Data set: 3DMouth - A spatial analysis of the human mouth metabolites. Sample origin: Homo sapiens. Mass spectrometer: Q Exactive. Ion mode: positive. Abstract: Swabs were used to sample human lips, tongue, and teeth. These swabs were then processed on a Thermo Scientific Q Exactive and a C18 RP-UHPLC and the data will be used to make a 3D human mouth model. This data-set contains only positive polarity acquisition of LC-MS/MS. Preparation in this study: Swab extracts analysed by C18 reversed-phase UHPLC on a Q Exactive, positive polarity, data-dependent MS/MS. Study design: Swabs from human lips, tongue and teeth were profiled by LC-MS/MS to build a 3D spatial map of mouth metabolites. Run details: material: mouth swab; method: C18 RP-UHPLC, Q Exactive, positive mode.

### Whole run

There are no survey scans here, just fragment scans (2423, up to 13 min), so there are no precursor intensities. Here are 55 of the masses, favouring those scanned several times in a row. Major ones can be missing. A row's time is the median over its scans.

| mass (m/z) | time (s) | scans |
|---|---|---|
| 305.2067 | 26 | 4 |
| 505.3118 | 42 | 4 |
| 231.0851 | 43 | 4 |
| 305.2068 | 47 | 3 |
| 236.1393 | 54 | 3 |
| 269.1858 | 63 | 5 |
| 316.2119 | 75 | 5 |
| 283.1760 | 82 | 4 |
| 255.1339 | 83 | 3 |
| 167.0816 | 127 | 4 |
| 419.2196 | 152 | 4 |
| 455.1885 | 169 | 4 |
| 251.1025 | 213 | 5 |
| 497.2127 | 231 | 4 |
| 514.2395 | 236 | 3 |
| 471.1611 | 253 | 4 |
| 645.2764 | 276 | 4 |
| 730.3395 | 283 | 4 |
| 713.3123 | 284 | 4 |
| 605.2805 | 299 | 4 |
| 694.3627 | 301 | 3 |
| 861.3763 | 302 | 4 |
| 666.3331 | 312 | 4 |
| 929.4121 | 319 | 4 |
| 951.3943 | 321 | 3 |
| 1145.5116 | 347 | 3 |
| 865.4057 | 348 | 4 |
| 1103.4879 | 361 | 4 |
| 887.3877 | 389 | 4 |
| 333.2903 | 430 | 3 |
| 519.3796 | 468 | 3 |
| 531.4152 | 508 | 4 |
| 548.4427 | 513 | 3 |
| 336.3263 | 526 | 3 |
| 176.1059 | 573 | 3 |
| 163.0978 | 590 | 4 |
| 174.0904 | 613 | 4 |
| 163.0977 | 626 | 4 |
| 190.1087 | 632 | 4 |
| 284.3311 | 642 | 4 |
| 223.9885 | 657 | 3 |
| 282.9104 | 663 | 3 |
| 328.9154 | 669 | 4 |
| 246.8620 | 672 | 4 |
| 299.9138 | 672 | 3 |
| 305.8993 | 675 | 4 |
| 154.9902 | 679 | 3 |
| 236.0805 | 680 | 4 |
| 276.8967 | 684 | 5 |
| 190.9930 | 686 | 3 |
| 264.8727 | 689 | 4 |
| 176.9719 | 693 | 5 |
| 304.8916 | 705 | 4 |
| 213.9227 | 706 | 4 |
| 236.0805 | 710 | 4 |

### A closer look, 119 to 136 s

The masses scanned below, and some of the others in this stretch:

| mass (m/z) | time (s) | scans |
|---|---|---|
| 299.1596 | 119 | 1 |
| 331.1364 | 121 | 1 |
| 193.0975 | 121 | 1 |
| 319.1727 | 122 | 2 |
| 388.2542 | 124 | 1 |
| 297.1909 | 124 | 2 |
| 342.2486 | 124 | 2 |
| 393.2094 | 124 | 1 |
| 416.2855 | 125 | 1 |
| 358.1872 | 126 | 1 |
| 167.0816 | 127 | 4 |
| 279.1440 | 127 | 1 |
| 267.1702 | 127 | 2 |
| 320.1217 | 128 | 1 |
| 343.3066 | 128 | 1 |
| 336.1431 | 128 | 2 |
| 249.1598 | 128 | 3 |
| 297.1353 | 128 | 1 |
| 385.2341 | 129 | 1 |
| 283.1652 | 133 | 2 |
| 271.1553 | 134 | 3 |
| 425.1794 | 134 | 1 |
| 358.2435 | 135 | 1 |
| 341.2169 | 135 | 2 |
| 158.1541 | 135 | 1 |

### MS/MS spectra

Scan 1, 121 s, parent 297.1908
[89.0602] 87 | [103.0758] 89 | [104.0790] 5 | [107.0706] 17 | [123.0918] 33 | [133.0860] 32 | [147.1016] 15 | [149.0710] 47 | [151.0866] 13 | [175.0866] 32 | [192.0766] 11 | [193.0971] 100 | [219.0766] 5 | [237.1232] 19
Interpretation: Composition C13H29O7+; not identified further. Some main peaks are unassigned, so the spectrum may be mixed.

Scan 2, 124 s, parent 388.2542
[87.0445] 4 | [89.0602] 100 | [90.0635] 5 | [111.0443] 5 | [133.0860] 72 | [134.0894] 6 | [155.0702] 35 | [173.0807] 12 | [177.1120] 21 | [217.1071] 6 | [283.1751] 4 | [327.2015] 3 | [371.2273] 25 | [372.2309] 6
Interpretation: Tentatively Octaethylene glycol, OCCOCCOCCOCCOCCOCCOCCOCCO (C16H34O9, [M+NH4]+). (p = 0.54). Likely class: Organooxygen compounds.
Peaks: 371.2273: C16H35O9+ | 283.1751: C12H27O7+ | 177.1120: C8H17O4+ | 173.0807: C8H13O4+ | 133.0860: C6H13O3+ | 111.0443: C6H7O2+ | 89.0602: C4H9O2+ | 87.0445: C4H7O2+
Possible structures for C16H34O9 [M+NH4]+ (probability): Octaethylene glycol, OCCOCCOCCOCCOCCOCCOCCOCCO, p=0.54 | not listed, p=0.46

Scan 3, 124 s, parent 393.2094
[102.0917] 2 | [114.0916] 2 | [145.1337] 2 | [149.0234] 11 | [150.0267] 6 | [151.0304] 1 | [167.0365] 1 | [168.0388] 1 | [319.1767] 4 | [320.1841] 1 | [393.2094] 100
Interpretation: Comes out with scan 2, and together they fit one molecule, C16H34O9, as [M+NH4]+ there and [M+Na]+ here. Tentatively Octaethylene glycol, OCCOCCOCCOCCOCCOCCOCCOCCO (C16H34O9, [M+Na]+). (p = 0.50). Likely class: Organooxygen compounds. This ion alone may not settle the call.
Peaks: 393.2094: C16H34NaO9+ (precursor) | 319.1767: C15H27O7+ | 149.0234: C8H5O3+

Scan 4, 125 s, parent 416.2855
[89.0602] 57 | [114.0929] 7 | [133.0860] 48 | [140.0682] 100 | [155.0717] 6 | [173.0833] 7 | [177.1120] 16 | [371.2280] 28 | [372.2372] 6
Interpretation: C18H42NO9+; most likely C18H38O9 as [M+NH4]+. No structure assigned. (p = 0.78). Likely class: Organooxygen compounds. A better scan would help confirm this.
Peaks: 371.2280: C16H35O9+ | 177.1120: C8H17O4+ | 133.0860: C6H13O3+ | 89.0602: C4H9O2+
Possible structures for C18H38O9 [M+NH4]+ (probability): 3,6,9,12,15,18,21,24-octaoxahexacosan-1-ol, CCOCCOCCOCCOCCOCCOCCOCCOCCO, p=0.30 | not listed, p=0.70

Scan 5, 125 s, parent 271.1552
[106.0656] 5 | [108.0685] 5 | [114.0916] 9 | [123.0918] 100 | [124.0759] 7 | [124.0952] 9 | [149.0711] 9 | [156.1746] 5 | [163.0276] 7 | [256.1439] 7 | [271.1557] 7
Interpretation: Tentative composition C15H19N4O+. (p = 0.54).
Peaks: 271.1557: C15H19N4O+ (precursor) | 149.0711: C8H9N2O+ | 124.0759: C7H10NO+ | 123.0918: C7H11N2+ | 114.0916: C6H12NO+ | 106.0656: C7H8N+
Possible structures for C15H18N4O [M+H]+ (probability): 1,3-bis(5-amino-2-methylphenyl)urea, Cc1ccc(N)cc1NC(=O)Nc1cc(N)ccc1C, p=0.23 | 1,3-bis(3-amino-4-methylphenyl)urea, Cc1ccc(NC(=O)Nc2ccc(C)c(N)c2)cc1N, p=0.07 | not listed, p=0.70

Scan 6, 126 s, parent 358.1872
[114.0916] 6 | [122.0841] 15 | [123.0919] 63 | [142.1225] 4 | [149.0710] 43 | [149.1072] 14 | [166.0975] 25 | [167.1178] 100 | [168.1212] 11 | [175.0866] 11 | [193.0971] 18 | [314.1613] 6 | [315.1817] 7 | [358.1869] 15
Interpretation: C18H24N5O3+; most likely C18H23N5O3 as [M+H]+. No structure assigned. (p = 0.87).
Peaks: 358.1869: C18H24N5O3+ (precursor) | 315.1817: C17H23N4O2+ | 314.1613: C16H20N5O2+ | 193.0971: C10H13N2O2+ | 175.0866: C10H11N2O+ | 167.1178: C9H15N2O+ | 166.0975: C8H12N3O+ | 149.1072: C9H13N2+ | 149.0710: C8H9N2O+ | 142.1225: C8H16NO+ | 123.0919: C7H11N2+ | 114.0916: C6H12NO+

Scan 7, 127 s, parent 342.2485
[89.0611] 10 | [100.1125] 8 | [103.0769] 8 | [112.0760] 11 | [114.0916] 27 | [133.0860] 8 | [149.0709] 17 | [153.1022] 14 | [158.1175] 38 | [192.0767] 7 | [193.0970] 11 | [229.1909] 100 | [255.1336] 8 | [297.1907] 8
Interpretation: Tentative composition C15H36NO7+. A better scan would help confirm this. Some main peaks are unassigned, so the spectrum may be mixed.

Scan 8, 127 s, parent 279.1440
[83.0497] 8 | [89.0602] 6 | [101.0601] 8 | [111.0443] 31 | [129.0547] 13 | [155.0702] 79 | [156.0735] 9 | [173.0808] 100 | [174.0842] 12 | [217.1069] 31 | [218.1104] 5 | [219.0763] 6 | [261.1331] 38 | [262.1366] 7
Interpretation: [M+H]+ of C12H22O7; a weak lead is O=C(CCCCC(=O)OCCOCCO)OCCO or something close to it. (p = 0.52). Likely class: Fatty Acyls.
Peaks: 261.1331: C12H21O6+ | 217.1069: C10H17O5+ | 173.0808: C8H13O4+ | 129.0547: C6H9O3+ | 111.0443: C6H7O2+ | 101.0601: C5H9O2+ | 89.0602: C4H9O2+ | 83.0497: C5H7O+
Possible structures for C12H22O7 [M+H]+ (probability): O=C(CCCCC(=O)OCCOCCO)OCCO, p=0.27 | 6-[2-[2-(2-hydroxyethoxy)ethoxy]ethoxy]-6-oxohexanoic acid, O=C(O)CCCCC(=O)OCCOCCOCCO, p=0.03 | not listed, p=0.70

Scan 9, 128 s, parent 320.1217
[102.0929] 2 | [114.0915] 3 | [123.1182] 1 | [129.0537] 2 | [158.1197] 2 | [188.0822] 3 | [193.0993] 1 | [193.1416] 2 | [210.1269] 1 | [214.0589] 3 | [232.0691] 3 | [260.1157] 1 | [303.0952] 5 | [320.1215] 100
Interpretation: C13H19N3NaO5+; most likely C13H19N3O5 as [M+Na]+. No structure assigned. (p = 0.78).
Peaks: 320.1215: C13H19N3NaO5+ (precursor) | 303.0952: C13H16N2NaO5+ | 232.0691: C9H11N3NaO3+ | 214.0589: C9H9N3NaO2+ | 193.0993: C10H13N2O2+ | 188.0822: C10H10N3O+ | 123.1182: C9H15+ | 114.0915: C6H12NO+ | 102.0929: C5H12NO+

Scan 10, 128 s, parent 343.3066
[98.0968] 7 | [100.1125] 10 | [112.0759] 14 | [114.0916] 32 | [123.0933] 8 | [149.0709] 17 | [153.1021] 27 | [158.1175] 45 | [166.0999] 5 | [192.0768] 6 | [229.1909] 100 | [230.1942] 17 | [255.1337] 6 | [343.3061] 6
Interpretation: Small ions: 123.0933 C7H11N2+, 100.1125 C6H14N+, 98.0968 C6H12N+. Candidate ion formulas, none certain: C18H39N4O2+ 0.12. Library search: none.

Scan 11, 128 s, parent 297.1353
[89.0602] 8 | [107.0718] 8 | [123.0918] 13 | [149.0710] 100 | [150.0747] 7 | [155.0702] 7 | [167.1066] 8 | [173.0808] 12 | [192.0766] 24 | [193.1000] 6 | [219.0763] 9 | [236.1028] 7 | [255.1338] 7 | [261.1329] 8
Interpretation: Possibly a dimer of the ion at 149.0710. Small ions: 123.0918 C7H11N2+, 89.0602 C4H9O2+. No formula scored well. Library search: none.

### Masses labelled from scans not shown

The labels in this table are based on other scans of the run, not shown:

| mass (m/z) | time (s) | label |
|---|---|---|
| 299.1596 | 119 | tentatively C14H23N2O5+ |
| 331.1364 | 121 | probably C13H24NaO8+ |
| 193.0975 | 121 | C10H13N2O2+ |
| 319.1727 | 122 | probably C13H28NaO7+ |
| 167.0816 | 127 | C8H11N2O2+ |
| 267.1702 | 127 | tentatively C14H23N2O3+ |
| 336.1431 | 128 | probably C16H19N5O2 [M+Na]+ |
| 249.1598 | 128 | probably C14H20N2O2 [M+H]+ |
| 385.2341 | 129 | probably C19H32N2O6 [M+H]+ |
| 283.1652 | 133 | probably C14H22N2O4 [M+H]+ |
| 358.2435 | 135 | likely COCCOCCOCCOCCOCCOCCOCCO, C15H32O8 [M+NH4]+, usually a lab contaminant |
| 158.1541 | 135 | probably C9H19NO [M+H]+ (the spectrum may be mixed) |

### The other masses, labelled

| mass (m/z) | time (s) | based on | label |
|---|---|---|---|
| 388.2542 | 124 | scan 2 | tentatively Octaethylene glycol, C16H34O9 [M+NH4]+, usually a lab contaminant |
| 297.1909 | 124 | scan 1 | probably C13H29O7+ (the spectrum may be mixed), in a PEG-type series, so probably a contaminant |
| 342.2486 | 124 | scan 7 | tentatively C15H36NO7+ (the spectrum may be mixed), in a PEG-type series, so probably a contaminant |
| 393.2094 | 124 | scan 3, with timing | probably [M+Na]+ of the molecule that gives 388.2542 (tentatively Octaethylene glycol), usually a lab contaminant |
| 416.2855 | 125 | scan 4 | probably C18H38O9 [M+NH4]+ |
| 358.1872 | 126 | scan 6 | probably C18H23N5O3 [M+H]+ |
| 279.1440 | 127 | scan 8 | tentatively O=C(CCCCC(=O)OCCOCCO)OCCO or an isomer, C12H22O7 [M+H]+, usually a lab contaminant |
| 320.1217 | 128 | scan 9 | probably C13H19N3O5 [M+Na]+ |
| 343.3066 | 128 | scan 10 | unlabelled |
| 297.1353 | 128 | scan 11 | unlabelled |
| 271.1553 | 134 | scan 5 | tentatively C15H19N4O+ |
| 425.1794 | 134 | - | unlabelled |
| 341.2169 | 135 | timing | probably [M+H]+ of the molecule that gives 358.2435 (likely COCCOCCOCCOCCOCCOCCOCCO), usually a lab contaminant |

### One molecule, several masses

- At 124 s, 2 masses probably come from one molecule, tentatively Octaethylene glycol (C16H34O9), usually a lab contaminant: 388.2542 [M+NH4]+ and 393.2094 [M+Na]+.
- At 135 s, 2 masses probably come from one molecule, likely COCCOCCOCCOCCOCCOCCOCCO (C15H32O8), usually a lab contaminant: 358.2435 [M+NH4]+ and 341.2169 [M+H]+.